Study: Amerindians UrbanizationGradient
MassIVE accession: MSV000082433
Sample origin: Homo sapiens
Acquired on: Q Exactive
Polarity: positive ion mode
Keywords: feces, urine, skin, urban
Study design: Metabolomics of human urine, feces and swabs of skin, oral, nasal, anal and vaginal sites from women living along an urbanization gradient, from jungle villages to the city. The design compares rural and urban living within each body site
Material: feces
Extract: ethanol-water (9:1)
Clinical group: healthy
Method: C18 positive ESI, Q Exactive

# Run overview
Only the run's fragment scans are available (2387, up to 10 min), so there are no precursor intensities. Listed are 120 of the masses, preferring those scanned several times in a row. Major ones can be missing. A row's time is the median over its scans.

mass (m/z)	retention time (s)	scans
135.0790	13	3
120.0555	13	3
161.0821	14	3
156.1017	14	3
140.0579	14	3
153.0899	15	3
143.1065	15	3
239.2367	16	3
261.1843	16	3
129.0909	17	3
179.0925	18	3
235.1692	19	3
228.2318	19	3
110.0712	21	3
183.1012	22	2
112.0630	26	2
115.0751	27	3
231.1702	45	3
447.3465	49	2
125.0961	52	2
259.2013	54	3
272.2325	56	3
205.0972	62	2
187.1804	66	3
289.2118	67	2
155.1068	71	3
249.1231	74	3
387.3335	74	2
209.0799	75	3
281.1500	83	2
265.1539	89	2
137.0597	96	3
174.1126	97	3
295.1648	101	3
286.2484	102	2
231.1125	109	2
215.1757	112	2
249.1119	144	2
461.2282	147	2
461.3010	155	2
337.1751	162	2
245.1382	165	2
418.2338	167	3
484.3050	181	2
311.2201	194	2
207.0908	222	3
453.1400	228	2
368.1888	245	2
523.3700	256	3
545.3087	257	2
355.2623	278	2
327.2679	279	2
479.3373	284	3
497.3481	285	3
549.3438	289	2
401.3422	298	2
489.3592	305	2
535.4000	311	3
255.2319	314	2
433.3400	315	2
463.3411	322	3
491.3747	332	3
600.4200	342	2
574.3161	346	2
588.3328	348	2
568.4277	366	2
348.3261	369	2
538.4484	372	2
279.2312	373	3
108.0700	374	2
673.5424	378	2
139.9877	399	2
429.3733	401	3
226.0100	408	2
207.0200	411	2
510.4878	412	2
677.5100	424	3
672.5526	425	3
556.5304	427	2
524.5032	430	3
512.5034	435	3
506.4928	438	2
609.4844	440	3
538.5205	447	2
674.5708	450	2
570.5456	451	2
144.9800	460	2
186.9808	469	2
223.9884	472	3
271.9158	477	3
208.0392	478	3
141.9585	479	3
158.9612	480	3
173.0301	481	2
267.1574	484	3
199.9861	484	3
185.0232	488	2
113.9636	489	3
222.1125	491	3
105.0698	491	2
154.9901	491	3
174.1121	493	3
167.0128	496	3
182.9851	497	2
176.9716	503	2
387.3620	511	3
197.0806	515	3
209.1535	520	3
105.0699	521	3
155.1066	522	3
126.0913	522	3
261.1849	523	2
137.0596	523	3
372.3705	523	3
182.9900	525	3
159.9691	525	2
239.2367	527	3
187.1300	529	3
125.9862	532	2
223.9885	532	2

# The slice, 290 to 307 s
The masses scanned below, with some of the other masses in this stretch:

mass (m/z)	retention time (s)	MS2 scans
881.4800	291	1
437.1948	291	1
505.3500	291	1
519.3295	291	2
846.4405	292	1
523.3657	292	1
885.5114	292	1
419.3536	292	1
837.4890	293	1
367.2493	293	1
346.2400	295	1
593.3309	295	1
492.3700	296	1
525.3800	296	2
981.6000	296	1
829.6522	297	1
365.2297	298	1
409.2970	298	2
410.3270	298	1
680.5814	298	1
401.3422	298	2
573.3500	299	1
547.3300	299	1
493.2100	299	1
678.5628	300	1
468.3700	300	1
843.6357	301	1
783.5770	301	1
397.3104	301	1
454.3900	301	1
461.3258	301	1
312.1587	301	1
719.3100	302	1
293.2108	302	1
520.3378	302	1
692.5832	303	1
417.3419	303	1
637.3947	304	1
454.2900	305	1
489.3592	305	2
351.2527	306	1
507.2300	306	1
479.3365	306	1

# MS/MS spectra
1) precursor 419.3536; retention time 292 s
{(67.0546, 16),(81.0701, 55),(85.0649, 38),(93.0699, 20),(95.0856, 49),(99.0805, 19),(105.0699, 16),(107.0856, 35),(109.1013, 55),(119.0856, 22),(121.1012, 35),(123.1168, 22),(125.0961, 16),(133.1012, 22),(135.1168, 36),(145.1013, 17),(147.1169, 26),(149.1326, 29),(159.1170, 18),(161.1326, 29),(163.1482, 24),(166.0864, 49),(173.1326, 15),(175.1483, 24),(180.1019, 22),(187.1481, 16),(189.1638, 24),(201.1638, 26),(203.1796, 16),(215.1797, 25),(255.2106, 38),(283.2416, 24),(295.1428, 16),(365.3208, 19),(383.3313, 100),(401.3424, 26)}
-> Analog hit: Panaxadiol | CC1(C)CCCC(C)(C2CCC3(C)C2C(O)CC2C4(C)CCC(O)C(C)(C)C4CCC23C)O1 | [M+H]+ | delta -42.0470 | -C3H6. Ion C27H47O3+, neutral C27H46O3. Treat the relationship as a lead only.
Peaks: 401.3424 C27H45O2+ loss of H2O; 383.3313 C27H43O+ loss of 2 H2O; 365.3208 C27H41+ loss of 3 H2O; 215.1797 C16H23+; 203.1796 C15H23+; 201.1638 C15H21+; 189.1638 C14H21+; 187.1481 C14H19+; 175.1483 C13H19+; 173.1326 C13H17+; 163.1482 C12H19+; 161.1326 C12H17+; 159.1170 C12H15+; 149.1326 C11H17+; 147.1169 C11H15+; 145.1013 C11H13+; 135.1168 C10H15+; 133.1012 C10H13+; 123.1168 C9H15+; 119.0856 C9H11+; 109.1013 C8H13+; 107.0856 C8H11+; 105.0699 C8H9+; 99.0805 C6H11O+; 95.0856 C7H11+; 93.0699 C7H9+; 85.0649 C5H9O+; 81.0701 C6H9+; 67.0546 C5H7+

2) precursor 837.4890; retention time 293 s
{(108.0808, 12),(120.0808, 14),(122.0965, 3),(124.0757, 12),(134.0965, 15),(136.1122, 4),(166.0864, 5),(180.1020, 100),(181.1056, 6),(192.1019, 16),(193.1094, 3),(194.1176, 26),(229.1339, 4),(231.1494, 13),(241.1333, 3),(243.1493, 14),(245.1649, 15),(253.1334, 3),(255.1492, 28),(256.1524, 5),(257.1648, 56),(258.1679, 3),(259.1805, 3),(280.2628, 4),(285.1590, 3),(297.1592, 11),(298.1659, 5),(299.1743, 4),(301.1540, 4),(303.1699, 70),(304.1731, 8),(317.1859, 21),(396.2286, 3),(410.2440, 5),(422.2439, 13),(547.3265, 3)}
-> Low-mass fragments fit 134.0965 C9H12N+, 120.0808 C8H10N+, 108.0808 C7H10N+.

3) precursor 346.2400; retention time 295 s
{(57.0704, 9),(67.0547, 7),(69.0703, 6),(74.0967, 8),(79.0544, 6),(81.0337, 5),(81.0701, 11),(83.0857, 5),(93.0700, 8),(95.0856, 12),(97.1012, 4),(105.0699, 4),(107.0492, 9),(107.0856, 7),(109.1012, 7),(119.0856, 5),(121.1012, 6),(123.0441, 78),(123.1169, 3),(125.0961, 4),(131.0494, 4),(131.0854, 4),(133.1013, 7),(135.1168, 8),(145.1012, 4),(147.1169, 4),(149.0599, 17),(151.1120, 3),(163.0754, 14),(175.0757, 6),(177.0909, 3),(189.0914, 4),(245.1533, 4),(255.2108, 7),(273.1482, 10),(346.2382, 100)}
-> Formula candidates: C18H36NO3S+, score 0.50. Low-mass fragments fit 145.1012 C11H13+, 135.1168 C10H15+, 133.1013 C10H13+, 119.0856 C9H11+, 109.1012 C8H13+, 107.0856 C8H11+, 97.1012 C7H13+, 95.0856 C7H11+, 93.0700 C7H9+, 83.0857 C6H11+, 81.0701 C6H9+, 79.0544 C6H7+, 74.0967 C4H12N+, 69.0703 C5H9+, 67.0547 C5H7+, 57.0704 C4H9+.

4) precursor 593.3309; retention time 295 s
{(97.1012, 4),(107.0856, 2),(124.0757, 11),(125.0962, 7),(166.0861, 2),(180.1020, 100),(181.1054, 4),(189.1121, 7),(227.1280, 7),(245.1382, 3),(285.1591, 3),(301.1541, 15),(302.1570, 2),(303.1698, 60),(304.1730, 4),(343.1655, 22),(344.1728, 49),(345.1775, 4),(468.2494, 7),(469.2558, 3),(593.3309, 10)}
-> C33H45N4O6+; most likely C33H44N4O6 as [M+H]+. No structure assigned. (p = 0.95). Likely class: Tetrapyrroles and derivatives.
Peaks: 593.3309 C33H45N4O6+ (precursor); 468.2494 C26H34N3O5+; 344.1728 C19H24N2O4+•; 343.1655 C19H23N2O4+; 303.1698 C17H23N2O3+; 301.1541 C17H21N2O3+; 189.1121 C9H17O4+; 180.1020 C10H14NO2+; 125.0962 C8H13O+; 124.0757 C7H10NO+; 97.1012 C7H13+

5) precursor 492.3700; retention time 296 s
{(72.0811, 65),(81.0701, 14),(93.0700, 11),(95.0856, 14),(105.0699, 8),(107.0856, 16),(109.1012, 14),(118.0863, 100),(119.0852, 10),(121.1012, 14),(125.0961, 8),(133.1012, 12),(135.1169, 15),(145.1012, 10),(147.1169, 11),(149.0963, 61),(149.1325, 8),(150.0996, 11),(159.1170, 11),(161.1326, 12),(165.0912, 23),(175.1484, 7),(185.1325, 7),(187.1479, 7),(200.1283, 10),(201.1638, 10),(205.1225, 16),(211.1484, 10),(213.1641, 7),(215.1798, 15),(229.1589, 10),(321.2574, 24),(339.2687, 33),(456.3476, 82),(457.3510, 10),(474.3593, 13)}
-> [M+H]+ of C29H49NO5: Val-UDCA, CC(C)C(NC(=O)CCC(C)C1CCC2C3C(O)CC4CC(O)CCC4(C)C3CCC12C)C(=O)O, or an isomer much like it. (p = 0.92). Likely class: Steroids and steroid derivatives.
Peaks: 474.3593 C29H48NO4+ loss of H2O; 456.3476 C29H46NO3+ loss of 2 H2O; 229.1589 C16H21O+; 215.1798 C16H23+; 213.1641 C16H21+; 211.1484 C16H19+; 205.1225 C13H17O2+; 201.1638 C15H21+; 200.1283 C10H18NO3+; 187.1479 C14H19+; 185.1325 C14H17+; 175.1484 C13H19+; 165.0912 C10H13O2+; 161.1326 C12H17+; 159.1170 C12H15+; 149.1325 C11H17+; 149.0963 C10H13O+; 147.1169 C11H15+; 145.1012 C11H13+; 135.1169 C10H15+; 133.1012 C10H13+; 125.0961 C8H13O+; 119.0852 C9H11+; 118.0863 C5H12NO2+; 109.1012 C8H13+; 107.0856 C8H11+; 105.0699 C8H9+; 95.0856 C7H11+; 93.0700 C7H9+; 81.0701 C6H9+; 72.0811 C4H10N+

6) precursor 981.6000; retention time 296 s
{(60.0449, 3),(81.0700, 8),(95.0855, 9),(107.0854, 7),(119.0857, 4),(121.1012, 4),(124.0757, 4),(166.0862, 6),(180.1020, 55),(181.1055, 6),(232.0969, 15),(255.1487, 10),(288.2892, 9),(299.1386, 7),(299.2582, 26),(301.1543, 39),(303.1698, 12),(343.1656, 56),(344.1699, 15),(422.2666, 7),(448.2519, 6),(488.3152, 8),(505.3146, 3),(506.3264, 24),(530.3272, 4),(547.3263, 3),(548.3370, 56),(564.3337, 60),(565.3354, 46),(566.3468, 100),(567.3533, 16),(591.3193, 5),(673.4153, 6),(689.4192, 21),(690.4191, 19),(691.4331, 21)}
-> Low-mass fragments fit 107.0854 C8H11+, 95.0855 C7H11+, 81.0700 C6H9+.

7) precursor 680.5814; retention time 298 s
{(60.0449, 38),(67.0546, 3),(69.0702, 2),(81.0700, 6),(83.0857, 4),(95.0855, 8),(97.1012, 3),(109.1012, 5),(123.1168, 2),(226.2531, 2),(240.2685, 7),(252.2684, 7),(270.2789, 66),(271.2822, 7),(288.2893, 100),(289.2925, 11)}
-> Formula candidates: C41H78NO6+, score 0.70. If C41H78NO6+: fragment formulas: 288.2893 C17H38NO2+, 270.2789 C17H36NO+, 252.2684 C17H34N+, 240.2685 C16H34N+, 109.1012 C8H13+, 95.0855 C7H11+, 81.0700 C6H9+.

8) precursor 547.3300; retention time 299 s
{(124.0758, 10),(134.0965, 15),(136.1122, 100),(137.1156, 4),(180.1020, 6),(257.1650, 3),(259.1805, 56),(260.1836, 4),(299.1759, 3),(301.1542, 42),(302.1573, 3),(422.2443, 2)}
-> C32H43N4O4+; most likely C32H42N4O4 as [M+H]+. No structure assigned. (p = 0.97). Likely class: Tetrapyrroles and derivatives.
Peaks: 301.1542 C17H21N2O3+; 259.1805 C16H23N2O+; 180.1020 C10H14NO2+; 136.1122 C9H14N+; 134.0965 C9H12N+; 124.0758 C7H10NO+

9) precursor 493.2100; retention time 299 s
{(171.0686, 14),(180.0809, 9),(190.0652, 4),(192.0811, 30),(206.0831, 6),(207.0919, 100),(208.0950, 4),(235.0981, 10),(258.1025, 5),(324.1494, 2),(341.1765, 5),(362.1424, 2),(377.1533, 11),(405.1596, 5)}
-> C26H29ClN6O2, [M+H]+, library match (level 2). SMILES CCCCc1nc(Cl)c(COC(=O)CCC)n1Cc1ccc(-c2ccccc2-c2nnn[nH]2)cc1.
Peaks: 405.1596 C22H22ClN6+ loss of C4H8O2; 377.1533 C22H22ClN4+; 362.1424 C22H21ClN3+; 258.1025 C17H12N3+; 235.0981 C14H11N4+ (piece *Cc1ccc(-c2ccccc2-c2nnn[nH]2)cc1); 207.0919 C14H11N2+; 192.0811 C14H10N+; 190.0652 C14H8N+; 180.0809 C13H10N+; 171.0686 C8H12ClN2+

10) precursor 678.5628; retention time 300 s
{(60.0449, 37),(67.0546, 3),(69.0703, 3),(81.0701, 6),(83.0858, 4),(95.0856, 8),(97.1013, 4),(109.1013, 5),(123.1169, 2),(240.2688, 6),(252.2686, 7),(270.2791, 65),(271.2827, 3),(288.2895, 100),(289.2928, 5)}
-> Best ion formula, uncertain: C41H76NO6+. (p = 0.59).
Peaks: 288.2895 C17H38NO2+; 270.2791 C17H36NO+; 252.2686 C17H34N+; 240.2688 C16H34N+; 109.1013 C8H13+; 95.0856 C7H11+; 83.0858 C6H11+; 81.0701 C6H9+; 60.0449 C2H6NO+

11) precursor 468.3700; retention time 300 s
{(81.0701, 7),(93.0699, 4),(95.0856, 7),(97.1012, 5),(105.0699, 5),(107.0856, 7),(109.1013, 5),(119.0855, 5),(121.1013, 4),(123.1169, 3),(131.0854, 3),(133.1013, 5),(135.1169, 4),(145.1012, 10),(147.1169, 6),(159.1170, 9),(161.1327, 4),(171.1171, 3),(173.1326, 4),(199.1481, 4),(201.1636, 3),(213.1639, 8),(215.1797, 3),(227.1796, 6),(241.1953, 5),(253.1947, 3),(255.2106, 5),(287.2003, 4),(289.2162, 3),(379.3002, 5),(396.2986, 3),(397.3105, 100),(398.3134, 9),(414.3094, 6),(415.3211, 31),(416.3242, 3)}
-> [M+NH4]+ of trihydroxycholestanoic acid (C27H46O5); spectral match. CC(CCCC(C)C1CCC2C3C(O)CC4CC(O)CCC4(C)C3CC(O)C12C)C(=O)O Regioisomers cannot be ruled out by MS2. (Lipids and lipid-like molecules > Steroids and steroid derivatives).
Peaks: 415.3211 C27H43O3+ loss of 2 H2O + NH3; 397.3105 C27H41O2+; 379.3002 C27H39O+; 255.2106 C19H27+; 253.1947 C19H25+; 241.1953 C18H25+; 227.1796 C17H23+; 215.1797 C16H23+; 213.1639 C16H21+; 201.1636 C15H21+; 199.1481 C15H19+; 173.1326 C13H17+; 171.1171 C13H15+; 161.1327 C12H17+; 159.1170 C12H15+; 147.1169 C11H15+; 145.1012 C11H13+; 135.1169 C10H15+; 133.1013 C10H13+; 131.0854 C10H11+; 123.1169 C9H15+; 119.0855 C9H11+; 109.1013 C8H13+; 107.0856 C8H11+; 105.0699 C8H9+; 97.1012 C7H13+; 95.0856 C7H11+; 93.0699 C7H9+; 81.0701 C6H9+

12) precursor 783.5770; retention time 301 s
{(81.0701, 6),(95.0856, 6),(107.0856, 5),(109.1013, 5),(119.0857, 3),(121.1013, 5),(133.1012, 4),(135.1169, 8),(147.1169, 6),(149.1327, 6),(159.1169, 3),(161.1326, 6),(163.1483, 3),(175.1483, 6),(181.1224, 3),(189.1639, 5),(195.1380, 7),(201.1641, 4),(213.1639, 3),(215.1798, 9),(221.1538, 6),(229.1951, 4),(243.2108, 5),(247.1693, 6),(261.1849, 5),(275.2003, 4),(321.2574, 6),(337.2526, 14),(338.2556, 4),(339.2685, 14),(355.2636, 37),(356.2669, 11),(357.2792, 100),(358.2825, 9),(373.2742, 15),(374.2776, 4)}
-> Best ion formula, uncertain: C48H79O8+. (p = 0.58).
Peaks: 373.2742 C24H37O3+; 357.2792 C24H37O2+; 355.2636 C24H35O2+; 339.2685 C24H35O+; 337.2526 C24H33O+; 321.2574 C24H33+; 261.1849 C17H25O2+; 247.1693 C16H23O2+; 243.2108 C18H27+; 229.1951 C17H25+; 221.1538 C14H21O2+; 215.1798 C16H23+; 201.1641 C15H21+; 195.1380 C12H19O2+; 189.1639 C14H21+; 175.1483 C13H19+; 161.1326 C12H17+; 149.1327 C11H17+; 147.1169 C11H15+; 135.1169 C10H15+; 109.1013 C8H13+; 107.0856 C8H11+; 95.0856 C7H11+; 81.0701 C6H9+
Chance of each structure for C48H78O8 [M+H]+: CC(CCC(=O)O)C1CCC2C3C(O)CC4CC(OC(=O)CCC(C)C5CCC6C7C(O)CC8CC(O)CCC8(C)C7CC(O)C56C)CCC4(C)C3CCC12C 8%; CC(CCC(=O)OC1CCC2(C)C(C1)CC(O)C1C2CC(O)C2(C)C(C(C)CCC(=O)O)CCC12)C1CCC2C3CCC4CC(O)CCC4(C)C3CC(O)C12C 3%; other 89%

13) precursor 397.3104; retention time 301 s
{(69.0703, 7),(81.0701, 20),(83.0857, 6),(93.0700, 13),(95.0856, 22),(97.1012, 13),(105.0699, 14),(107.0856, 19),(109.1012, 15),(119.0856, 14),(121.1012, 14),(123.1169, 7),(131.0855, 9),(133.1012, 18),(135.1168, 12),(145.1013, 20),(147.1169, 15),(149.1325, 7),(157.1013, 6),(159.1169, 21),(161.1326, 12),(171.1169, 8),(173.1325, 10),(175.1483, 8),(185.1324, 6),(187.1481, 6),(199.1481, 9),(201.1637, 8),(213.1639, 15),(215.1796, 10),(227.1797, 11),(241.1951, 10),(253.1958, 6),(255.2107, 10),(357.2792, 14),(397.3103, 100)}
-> Composition C27H41O2+; not identified further. (p = 1.00). Likely class: Steroids and steroid derivatives.
Peaks: 397.3103 C27H41O2+ (precursor); 357.2792 C24H37O2+ loss of C3H4; 255.2107 C19H27+; 253.1958 C19H25+; 241.1951 C18H25+; 227.1797 C17H23+; 215.1796 C16H23+; 213.1639 C16H21+; 201.1637 C15H21+; 199.1481 C15H19+; 187.1481 C14H19+; 185.1324 C14H17+; 175.1483 C13H19+; 173.1325 C13H17+; 171.1169 C13H15+; 161.1326 C12H17+; 159.1169 C12H15+; 157.1013 C12H13+; 149.1325 C11H17+; 147.1169 C11H15+; 145.1013 C11H13+; 135.1168 C10H15+; 133.1012 C10H13+; 131.0855 C10H11+; 123.1169 C9H15+; 119.0856 C9H11+; 109.1012 C8H13+; 107.0856 C8H11+; 105.0699 C8H9+; 97.1012 C7H13+; 95.0856 C7H11+; 93.0700 C7H9+; 83.0857 C6H11+; 81.0701 C6H9+; 69.0703 C5H9+

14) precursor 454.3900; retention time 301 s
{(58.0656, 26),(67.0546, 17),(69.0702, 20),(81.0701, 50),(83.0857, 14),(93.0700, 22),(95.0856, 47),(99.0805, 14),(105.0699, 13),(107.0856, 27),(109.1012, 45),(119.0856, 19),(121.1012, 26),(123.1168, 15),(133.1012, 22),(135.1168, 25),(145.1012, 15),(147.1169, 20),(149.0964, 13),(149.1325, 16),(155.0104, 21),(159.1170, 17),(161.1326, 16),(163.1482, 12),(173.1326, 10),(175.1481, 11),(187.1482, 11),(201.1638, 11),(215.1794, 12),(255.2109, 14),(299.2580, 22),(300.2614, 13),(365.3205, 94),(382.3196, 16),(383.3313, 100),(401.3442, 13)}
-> Composition C27H52NO4+; not identified further. (p = 1.00). Likely class: Steroids and steroid derivatives.
Peaks: 383.3313 C27H43O+; 365.3205 C27H41+; 299.2580 C18H35O3+; 215.1794 C16H23+; 201.1638 C15H21+; 187.1482 C14H19+; 175.1481 C13H19+; 173.1326 C13H17+; 163.1482 C12H19+; 161.1326 C12H17+; 159.1170 C12H15+; 149.1325 C11H17+; 149.0964 C10H13O+; 147.1169 C11H15+; 145.1012 C11H13+; 135.1168 C10H15+; 133.1012 C10H13+; 123.1168 C9H15+; 119.0856 C9H11+; 109.1012 C8H13+; 107.0856 C8H11+; 105.0699 C8H9+; 99.0805 C6H11O+; 95.0856 C7H11+; 93.0700 C7H9+; 83.0857 C6H11+; 81.0701 C6H9+; 69.0702 C5H9+; 67.0546 C5H7+

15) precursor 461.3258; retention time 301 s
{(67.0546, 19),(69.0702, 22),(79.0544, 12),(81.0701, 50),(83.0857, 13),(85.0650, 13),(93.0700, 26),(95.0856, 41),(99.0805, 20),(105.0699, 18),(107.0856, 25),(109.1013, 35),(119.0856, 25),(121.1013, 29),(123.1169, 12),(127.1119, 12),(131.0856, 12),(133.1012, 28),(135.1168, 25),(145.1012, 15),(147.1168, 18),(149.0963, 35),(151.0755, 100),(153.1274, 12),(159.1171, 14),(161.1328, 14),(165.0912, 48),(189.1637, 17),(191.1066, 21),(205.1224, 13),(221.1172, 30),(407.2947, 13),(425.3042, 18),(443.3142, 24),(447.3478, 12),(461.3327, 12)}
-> Composition C28H45O5+; not identified further. (p = 0.96).
Peaks: 443.3142 C28H43O4+ loss of H2O; 425.3042 C28H41O3+ loss of 2 H2O; 407.2947 C28H39O2+ loss of 3 H2O; 221.1172 C13H17O3+; 205.1224 C13H17O2+; 191.1066 C12H15O2+; 189.1637 C14H21+; 165.0912 C10H13O2+; 161.1328 C12H17+; 159.1171 C12H15+; 153.1274 C10H17O+; 151.0755 C9H11O2+; 149.0963 C10H13O+; 147.1168 C11H15+; 145.1012 C11H13+; 135.1168 C10H15+; 133.1012 C10H13+; 131.0856 C10H11+; 127.1119 C8H15O+; 123.1169 C9H15+; 119.0856 C9H11+; 109.1013 C8H13+; 107.0856 C8H11+; 105.0699 C8H9+; 99.0805 C6H11O+; 95.0856 C7H11+; 93.0700 C7H9+; 85.0650 C5H9O+; 83.0857 C6H11+; 81.0701 C6H9+; 79.0544 C6H7+; 69.0702 C5H9+; 67.0546 C5H7+

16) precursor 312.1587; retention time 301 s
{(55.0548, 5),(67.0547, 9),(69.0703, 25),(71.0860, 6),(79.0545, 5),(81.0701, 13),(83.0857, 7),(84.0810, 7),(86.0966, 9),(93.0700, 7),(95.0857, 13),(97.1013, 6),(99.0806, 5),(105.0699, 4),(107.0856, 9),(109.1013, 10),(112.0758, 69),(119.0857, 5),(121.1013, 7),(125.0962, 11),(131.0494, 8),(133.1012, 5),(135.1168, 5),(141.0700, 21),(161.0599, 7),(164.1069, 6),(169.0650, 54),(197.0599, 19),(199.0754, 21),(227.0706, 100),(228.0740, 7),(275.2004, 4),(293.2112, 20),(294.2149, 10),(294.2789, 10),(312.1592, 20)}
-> [M+H]+ of C19H21NO3; best candidate, uncertain: Piperettine, O=C(C=CC=CC=Cc1ccc2c(c1)OCO2)N1CCCCC1. (p = 0.52). Likely class: Benzodioxoles.
Peaks: 312.1592 C19H22NO3+ (precursor); 227.0706 C14H11O3+ loss of C5H11N; 199.0754 C13H11O2+; 197.0599 C13H9O2+; 169.0650 C12H9O+; 164.1069 C10H14NO+; 161.0599 C10H9O2+; 141.0700 C11H9+; 135.1168 C10H15+; 133.1012 C10H13+; 131.0494 C9H7O+; 125.0962 C8H13O+; 119.0857 C9H11+; 112.0758 C6H10NO+; 109.1013 C8H13+; 107.0856 C8H11+; 105.0699 C8H9+; 99.0806 C6H11O+; 97.1013 C7H13+; 95.0857 C7H11+; 93.0700 C7H9+; 86.0966 C5H12N+; 84.0810 C5H10N+; 83.0857 C6H11+; 81.0701 C6H9+; 79.0545 C6H7+; 71.0860 C5H11+; 69.0703 C5H9+; 67.0547 C5H7+; 55.0548 C4H7+
Chance of each structure for C19H21NO3 [M+H]+: Piperettine, O=C(C=CC=CC=Cc1ccc2c(c1)OCO2)N1CCCCC1 52%; other 48%

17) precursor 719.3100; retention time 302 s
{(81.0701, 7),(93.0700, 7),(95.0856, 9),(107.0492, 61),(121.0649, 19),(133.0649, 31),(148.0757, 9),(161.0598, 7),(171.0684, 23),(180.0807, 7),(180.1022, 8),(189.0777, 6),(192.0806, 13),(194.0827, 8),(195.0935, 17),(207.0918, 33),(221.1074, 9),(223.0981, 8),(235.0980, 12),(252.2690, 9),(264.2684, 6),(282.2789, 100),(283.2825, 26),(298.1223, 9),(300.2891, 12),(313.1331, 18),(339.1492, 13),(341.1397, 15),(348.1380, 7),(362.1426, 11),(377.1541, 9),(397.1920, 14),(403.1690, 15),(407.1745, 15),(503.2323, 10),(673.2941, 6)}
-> Low-mass fragments fit 95.0856 C7H11+, 93.0700 C7H9+, 81.0701 C6H9+.

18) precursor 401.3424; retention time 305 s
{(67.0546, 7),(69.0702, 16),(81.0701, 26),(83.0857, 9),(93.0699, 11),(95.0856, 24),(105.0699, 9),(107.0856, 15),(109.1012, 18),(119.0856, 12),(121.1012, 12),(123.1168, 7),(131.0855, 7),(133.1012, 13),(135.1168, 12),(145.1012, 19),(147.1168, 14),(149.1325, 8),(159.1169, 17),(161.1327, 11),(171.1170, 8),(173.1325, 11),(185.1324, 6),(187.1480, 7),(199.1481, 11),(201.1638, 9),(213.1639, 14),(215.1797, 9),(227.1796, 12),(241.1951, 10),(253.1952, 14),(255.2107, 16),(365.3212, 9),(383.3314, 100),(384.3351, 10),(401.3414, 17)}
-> Composition C27H45O2+; not identified further. (p = 1.00). Likely class: Steroids and steroid derivatives.
Peaks: 401.3414 C27H45O2+ (precursor); 383.3314 C27H43O+ loss of H2O; 365.3212 C27H41+ loss of 2 H2O; 255.2107 C19H27+; 241.1951 C18H25+; 227.1796 C17H23+; 215.1797 C16H23+; 213.1639 C16H21+; 201.1638 C15H21+; 199.1481 C15H19+; 187.1480 C14H19+; 185.1324 C14H17+; 173.1325 C13H17+; 171.1170 C13H15+; 161.1327 C12H17+; 159.1169 C12H15+; 149.1325 C11H17+; 147.1168 C11H15+; 145.1012 C11H13+; 135.1168 C10H15+; 133.1012 C10H13+; 131.0855 C10H11+; 123.1168 C9H15+; 119.0856 C9H11+; 109.1012 C8H13+; 107.0856 C8H11+; 105.0699 C8H9+; 95.0856 C7H11+; 93.0699 C7H9+; 83.0857 C6H11+; 81.0701 C6H9+; 69.0702 C5H9+; 67.0546 C5H7+

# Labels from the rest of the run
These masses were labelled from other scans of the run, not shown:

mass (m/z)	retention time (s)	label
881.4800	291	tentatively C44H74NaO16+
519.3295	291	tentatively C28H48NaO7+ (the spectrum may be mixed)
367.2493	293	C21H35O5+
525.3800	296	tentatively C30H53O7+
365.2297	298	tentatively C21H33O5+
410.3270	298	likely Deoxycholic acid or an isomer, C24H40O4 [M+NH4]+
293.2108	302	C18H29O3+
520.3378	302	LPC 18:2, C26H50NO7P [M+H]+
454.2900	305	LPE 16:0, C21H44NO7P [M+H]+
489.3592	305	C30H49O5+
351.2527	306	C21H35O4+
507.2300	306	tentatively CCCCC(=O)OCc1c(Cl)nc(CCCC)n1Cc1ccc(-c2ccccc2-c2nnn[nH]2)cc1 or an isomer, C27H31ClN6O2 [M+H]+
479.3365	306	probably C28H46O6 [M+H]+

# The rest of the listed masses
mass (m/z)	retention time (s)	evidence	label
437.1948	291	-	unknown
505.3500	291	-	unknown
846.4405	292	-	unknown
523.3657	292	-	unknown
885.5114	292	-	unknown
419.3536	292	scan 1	probably C27H46O3 [M+H]+
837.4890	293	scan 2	unknown
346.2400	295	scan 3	unknown
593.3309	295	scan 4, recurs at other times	probably C33H44N4O6 [M+H]+ (perhaps background, or a peak's tail)
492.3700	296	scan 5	Val-UDCA or an isomer, C29H49NO5 [M+H]+
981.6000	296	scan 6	unknown
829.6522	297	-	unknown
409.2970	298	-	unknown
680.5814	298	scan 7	unknown
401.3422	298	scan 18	C27H45O2+
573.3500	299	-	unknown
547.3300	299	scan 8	probably C32H42N4O4 [M+H]+
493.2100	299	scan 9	putatively CCCCc1nc(Cl)c(COC(=O)CCC)n1Cc1ccc(-c2ccccc2-c2nnn[nH]2)cc1, C26H29ClN6O2 [M+H]+
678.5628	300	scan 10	tentatively C41H76NO6+
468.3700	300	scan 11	putatively trihydroxycholestanoic acid, C27H46O5 [M+NH4]+
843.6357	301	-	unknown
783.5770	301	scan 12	tentatively C48H79O8+
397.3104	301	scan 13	C27H41O2+
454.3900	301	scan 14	C27H52NO4+
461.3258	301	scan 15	C28H45O5+
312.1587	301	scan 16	tentatively Piperettine, C19H21NO3 [M+H]+
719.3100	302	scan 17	unknown
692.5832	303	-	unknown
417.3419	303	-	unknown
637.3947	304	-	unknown